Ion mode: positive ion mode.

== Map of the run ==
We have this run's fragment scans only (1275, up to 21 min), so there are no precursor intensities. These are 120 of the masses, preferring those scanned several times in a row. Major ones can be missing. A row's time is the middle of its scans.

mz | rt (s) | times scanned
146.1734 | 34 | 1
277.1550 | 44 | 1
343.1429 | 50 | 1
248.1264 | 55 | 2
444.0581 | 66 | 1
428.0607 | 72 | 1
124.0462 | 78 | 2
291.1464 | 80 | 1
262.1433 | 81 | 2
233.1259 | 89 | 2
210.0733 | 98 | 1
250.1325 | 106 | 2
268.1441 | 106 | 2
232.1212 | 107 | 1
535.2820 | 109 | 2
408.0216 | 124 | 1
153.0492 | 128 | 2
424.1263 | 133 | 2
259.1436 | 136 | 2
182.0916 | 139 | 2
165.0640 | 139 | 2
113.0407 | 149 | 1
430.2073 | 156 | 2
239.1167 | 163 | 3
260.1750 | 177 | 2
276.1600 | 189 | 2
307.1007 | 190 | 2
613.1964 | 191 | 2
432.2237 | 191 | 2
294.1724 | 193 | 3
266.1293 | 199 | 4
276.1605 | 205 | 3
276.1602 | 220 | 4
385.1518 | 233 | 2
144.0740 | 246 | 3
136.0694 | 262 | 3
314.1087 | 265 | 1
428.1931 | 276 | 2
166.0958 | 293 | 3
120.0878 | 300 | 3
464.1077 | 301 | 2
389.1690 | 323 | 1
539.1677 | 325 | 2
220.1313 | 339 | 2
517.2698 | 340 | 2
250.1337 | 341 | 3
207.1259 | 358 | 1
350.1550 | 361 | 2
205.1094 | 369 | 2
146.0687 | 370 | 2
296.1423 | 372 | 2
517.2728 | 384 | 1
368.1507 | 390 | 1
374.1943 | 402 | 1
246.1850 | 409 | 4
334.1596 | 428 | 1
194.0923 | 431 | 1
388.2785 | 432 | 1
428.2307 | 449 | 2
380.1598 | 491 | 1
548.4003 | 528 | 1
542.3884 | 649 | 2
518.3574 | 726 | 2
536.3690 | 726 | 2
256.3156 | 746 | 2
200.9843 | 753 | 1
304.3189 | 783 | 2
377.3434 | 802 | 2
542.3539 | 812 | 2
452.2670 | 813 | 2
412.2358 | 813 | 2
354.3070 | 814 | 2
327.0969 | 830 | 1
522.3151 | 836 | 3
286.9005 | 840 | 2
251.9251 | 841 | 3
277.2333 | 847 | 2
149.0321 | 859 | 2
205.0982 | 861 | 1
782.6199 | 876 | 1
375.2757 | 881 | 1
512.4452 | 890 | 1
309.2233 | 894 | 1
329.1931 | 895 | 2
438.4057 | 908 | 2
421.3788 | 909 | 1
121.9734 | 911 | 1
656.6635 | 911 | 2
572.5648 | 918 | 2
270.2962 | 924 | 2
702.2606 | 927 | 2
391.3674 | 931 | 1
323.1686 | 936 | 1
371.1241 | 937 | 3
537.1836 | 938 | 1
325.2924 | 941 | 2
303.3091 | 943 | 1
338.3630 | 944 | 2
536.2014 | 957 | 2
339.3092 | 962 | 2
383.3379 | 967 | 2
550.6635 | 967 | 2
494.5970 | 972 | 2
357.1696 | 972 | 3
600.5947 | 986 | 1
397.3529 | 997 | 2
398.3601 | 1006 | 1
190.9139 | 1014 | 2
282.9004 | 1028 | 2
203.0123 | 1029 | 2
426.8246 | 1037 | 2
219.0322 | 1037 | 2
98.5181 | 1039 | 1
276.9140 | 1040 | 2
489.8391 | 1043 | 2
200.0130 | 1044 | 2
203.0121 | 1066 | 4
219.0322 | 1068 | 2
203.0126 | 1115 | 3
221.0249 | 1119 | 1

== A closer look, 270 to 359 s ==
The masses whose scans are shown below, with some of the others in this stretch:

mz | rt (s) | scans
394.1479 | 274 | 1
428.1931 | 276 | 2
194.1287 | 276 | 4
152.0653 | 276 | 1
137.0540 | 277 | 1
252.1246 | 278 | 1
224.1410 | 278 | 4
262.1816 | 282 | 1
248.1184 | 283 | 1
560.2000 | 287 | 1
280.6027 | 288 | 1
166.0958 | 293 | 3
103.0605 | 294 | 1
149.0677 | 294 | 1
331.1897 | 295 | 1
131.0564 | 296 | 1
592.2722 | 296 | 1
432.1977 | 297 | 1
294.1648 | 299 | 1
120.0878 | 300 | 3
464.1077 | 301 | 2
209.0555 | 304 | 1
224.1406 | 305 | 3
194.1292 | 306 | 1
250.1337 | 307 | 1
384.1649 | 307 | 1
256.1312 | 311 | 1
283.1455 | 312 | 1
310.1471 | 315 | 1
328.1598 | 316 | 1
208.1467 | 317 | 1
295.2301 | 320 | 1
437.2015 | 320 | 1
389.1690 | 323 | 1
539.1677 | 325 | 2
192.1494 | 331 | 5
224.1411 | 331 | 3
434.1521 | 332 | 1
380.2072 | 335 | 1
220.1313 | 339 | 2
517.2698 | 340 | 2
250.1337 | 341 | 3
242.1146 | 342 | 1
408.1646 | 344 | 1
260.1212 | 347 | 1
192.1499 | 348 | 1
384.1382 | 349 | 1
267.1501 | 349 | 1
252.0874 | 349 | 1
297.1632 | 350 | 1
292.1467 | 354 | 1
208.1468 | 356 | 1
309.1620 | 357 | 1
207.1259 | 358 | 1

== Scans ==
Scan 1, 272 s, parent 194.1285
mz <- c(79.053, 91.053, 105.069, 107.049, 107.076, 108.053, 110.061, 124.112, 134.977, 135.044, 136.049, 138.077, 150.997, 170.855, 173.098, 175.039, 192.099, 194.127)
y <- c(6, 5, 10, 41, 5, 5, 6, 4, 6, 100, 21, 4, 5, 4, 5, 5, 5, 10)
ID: Best ion formula, uncertain: C10H16N3O+.

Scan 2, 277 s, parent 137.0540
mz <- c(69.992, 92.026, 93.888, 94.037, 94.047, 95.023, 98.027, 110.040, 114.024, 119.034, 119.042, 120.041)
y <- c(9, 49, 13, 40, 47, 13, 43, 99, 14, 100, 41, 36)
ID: Mass differences fit H2O to 119.042, HNCO to 94.047. Formula: undetermined. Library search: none.

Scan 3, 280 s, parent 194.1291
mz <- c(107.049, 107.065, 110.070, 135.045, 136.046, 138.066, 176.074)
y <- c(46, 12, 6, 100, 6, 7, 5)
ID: Best ion formula, uncertain: C10H16N3O+. This spectrum alone may not be enough to confirm it. Much of the strong signal is not assigned to this ion.

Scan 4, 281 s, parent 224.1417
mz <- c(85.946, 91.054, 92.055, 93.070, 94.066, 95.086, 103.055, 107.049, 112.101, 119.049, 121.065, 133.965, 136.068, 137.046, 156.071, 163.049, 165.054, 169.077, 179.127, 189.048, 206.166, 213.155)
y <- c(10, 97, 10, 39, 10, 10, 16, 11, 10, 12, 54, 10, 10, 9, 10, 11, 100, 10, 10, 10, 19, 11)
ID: By mass alone: 94.066 C6H8N+. Candidate ion formulas, none certain: C11H18N3O2+, score 0.29. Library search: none.

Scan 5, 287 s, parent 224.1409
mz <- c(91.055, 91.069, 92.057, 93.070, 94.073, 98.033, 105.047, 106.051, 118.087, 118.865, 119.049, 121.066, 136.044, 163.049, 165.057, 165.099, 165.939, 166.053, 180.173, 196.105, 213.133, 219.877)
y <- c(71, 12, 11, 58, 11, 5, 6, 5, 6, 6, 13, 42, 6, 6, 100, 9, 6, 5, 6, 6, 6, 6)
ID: By mass alone: 118.087 C5H12NO2+. Formula: undetermined. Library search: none.

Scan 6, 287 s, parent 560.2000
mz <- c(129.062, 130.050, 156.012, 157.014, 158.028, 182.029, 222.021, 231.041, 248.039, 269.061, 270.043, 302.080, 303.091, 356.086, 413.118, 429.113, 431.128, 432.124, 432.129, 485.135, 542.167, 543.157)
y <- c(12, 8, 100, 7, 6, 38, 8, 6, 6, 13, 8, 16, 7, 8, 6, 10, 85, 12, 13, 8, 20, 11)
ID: Candidate ion formulas, none certain: C24H34NO14+, score 0.26. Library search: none.

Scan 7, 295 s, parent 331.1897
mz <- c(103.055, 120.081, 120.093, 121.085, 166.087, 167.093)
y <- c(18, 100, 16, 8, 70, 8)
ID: Candidate ion formulas, none certain: C15H27N2O6+, score 0.32. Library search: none.

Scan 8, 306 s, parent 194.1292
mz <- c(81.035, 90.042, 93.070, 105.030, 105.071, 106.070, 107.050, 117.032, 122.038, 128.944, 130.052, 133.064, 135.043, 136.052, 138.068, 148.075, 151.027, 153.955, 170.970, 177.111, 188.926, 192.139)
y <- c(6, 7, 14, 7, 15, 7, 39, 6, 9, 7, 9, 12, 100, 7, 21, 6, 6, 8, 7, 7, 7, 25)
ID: The ion is C10H16N3O+. This scan alone may not settle the call.

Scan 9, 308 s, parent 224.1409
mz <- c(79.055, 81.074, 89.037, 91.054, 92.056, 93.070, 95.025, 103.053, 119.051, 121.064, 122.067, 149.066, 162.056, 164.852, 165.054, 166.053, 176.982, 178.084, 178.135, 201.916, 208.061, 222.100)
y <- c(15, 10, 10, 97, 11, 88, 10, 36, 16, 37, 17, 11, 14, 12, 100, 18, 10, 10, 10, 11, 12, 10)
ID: Mass differences fit CH2O2 to 178.135. Candidate ion formulas, none certain: C11H18N3O2+, score 0.67. Top candidate: [M+H]+ of C11H17N3O2. Assuming C11H18N3O2+: assigned product ions: 178.135 C10H16N3+, 119.051 C8H7O+, 103.053 C8H7+, 95.025 C4H3N2O+, 93.070 C7H9+, 91.054 C7H7+, 89.037 C7H5+, 79.055 C6H7+. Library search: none.

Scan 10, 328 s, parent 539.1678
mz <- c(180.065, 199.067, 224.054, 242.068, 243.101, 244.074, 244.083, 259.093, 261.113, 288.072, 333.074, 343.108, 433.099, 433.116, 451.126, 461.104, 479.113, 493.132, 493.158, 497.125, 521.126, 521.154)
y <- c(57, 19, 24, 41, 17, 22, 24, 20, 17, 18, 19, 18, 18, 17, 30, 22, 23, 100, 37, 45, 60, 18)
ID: Mass differences fit H2O to 521.154, CH2O2 to 493.158. Candidate ion formulas, none certain: C22H27N4O12+, score 0.32; C27H27N2O10+, score 0.09. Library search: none.

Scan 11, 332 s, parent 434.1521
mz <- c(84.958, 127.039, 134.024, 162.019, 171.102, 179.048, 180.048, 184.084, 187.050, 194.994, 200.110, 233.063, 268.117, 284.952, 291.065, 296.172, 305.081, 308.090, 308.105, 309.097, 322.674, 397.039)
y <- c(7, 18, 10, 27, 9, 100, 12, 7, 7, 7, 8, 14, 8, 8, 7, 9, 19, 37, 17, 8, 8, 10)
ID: Candidate ion formulas, none certain: C18H28NO9S+, score 0.10. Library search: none.

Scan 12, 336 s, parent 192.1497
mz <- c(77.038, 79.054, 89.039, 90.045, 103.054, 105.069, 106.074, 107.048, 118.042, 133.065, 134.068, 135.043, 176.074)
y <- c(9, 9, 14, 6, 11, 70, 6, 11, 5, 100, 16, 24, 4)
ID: Best ion formula, uncertain: C11H18N3+. Much of the strong signal is not assigned to this ion.

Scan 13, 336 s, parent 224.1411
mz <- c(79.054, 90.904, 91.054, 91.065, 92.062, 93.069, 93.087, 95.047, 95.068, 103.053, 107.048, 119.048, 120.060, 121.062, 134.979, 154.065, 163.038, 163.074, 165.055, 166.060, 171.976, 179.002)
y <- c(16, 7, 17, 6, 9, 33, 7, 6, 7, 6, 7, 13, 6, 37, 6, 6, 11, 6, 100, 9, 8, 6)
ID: Candidate ion formulas, none certain: C11H18N3O2+, score 0.28. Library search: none.

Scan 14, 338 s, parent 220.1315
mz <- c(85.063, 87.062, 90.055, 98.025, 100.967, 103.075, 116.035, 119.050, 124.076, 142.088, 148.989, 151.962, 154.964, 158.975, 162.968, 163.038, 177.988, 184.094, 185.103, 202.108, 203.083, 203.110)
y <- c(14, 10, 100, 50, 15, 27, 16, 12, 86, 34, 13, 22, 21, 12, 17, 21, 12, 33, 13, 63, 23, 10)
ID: By mass alone: 142.088 C7H12NO2+, 98.025 C4H4NO2+, 90.055 C3H8NO2+. Formula: undetermined. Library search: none.

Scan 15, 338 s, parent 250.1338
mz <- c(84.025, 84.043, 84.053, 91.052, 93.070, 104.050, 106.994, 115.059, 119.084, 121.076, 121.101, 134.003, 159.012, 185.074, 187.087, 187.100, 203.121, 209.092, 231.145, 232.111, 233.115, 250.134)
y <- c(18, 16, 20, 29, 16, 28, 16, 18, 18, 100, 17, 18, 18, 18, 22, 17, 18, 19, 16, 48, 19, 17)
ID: Best ion formula, uncertain: C16H16N3+. This scan alone may not settle the call. Much of the strong signal is not assigned to this ion.

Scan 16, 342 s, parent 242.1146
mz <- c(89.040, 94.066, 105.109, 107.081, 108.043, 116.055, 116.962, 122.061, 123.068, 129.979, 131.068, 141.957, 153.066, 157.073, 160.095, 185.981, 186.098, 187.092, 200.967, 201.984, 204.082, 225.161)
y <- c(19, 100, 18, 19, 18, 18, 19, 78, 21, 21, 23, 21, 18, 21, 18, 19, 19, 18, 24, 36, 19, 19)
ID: Formula: undetermined. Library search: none.

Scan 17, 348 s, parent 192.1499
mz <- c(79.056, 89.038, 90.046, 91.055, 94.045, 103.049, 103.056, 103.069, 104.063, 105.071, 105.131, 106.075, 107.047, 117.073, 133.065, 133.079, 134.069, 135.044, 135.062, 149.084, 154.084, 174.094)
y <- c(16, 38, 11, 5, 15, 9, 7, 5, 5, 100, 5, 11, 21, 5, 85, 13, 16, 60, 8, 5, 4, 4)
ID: By mass alone: 79.056 C6H7+. Formula: undetermined. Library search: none.

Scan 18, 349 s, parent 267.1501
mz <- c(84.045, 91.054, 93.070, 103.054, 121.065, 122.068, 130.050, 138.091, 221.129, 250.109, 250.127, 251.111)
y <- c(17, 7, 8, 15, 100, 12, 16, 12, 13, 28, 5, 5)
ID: By mass alone: 84.045 C4H6NO+. Often a marker: 84.045 (glutamate or glutamine fragment); isomers are possible. Candidate ion formulas, none certain: C12H19N4O3+, score 0.42; C9H23N4O3S+, score 0.16. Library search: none. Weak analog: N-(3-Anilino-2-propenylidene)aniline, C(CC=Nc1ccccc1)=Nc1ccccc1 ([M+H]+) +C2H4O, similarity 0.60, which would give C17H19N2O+.

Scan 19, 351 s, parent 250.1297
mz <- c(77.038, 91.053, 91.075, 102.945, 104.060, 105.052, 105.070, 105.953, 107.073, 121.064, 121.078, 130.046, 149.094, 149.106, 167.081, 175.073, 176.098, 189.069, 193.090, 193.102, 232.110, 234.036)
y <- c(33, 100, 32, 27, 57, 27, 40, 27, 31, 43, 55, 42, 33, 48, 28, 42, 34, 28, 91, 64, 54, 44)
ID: By mass alone: 91.075 C4H11O2+. Formula: undetermined. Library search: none.

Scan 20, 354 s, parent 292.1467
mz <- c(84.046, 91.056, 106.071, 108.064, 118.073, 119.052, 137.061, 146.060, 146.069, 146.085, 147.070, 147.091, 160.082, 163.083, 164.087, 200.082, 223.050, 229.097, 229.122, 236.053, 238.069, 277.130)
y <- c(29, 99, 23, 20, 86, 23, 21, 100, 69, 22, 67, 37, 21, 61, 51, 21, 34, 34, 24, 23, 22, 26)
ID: Mass differences fit C6H10O4 to 146.085. By mass alone: 108.064 C3H10NO3+, 84.046 C4H6NO+. Often a marker: 84.046 (glutamate or glutamine fragment); isomers are possible. Formula: undetermined. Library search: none.

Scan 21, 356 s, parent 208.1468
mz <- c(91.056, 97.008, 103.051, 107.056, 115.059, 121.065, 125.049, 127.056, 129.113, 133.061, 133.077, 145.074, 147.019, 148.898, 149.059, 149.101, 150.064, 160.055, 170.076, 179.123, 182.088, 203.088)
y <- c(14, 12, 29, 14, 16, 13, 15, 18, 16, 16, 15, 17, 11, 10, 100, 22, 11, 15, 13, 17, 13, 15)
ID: Best ion formula, uncertain: C11H18N3O+. Much of the strong signal is not assigned to this ion.

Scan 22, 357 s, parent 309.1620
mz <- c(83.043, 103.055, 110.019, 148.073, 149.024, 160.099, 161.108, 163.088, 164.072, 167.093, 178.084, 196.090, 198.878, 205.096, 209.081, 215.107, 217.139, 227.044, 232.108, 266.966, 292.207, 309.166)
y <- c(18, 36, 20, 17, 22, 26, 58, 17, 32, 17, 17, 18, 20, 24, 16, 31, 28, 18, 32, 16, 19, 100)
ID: Formula: undetermined. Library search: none.

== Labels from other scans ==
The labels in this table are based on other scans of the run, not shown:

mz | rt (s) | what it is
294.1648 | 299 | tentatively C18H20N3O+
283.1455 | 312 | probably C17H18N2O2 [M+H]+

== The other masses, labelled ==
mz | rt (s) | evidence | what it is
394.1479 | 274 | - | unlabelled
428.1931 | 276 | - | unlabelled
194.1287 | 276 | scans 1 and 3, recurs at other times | tentatively C10H16N3O+ (perhaps background, or a peak's tail)
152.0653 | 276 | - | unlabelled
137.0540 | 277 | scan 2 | unlabelled
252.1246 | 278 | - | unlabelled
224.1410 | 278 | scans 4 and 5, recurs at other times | unlabelled (perhaps background, or a peak's tail)
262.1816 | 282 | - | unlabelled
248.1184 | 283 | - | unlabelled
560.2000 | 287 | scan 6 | unlabelled
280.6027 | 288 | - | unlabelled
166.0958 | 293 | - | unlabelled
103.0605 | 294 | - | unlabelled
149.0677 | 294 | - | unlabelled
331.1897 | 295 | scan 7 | unlabelled
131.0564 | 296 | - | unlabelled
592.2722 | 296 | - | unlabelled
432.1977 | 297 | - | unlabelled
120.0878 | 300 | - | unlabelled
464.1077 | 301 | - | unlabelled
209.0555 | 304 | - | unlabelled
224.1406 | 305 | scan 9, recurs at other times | unlabelled (perhaps background, or a peak's tail)
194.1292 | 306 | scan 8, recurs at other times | probably C10H16N3O+ (perhaps background, or a peak's tail)
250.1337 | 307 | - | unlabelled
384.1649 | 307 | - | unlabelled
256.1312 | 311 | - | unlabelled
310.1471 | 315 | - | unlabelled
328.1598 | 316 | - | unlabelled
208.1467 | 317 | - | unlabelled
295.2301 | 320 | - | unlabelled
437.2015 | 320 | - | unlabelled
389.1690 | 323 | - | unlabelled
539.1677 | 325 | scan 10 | unlabelled
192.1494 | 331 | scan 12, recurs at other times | tentatively C11H18N3+ (the spectrum may be mixed) (perhaps background, or a peak's tail)
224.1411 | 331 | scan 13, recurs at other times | unlabelled (perhaps background, or a peak's tail)
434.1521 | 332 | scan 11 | unlabelled
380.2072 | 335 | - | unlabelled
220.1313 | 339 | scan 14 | unlabelled
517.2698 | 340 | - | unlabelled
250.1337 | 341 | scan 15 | tentatively C16H16N3+ (the spectrum may be mixed)
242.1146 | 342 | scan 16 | unlabelled
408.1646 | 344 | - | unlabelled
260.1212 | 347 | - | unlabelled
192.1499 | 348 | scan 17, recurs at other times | unlabelled (perhaps background, or a peak's tail)
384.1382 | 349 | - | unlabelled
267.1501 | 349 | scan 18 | unlabelled
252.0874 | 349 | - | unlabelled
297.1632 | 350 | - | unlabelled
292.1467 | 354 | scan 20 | unlabelled
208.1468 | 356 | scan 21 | tentatively C11H18N3O+ (the spectrum may be mixed)
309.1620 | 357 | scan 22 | unlabelled
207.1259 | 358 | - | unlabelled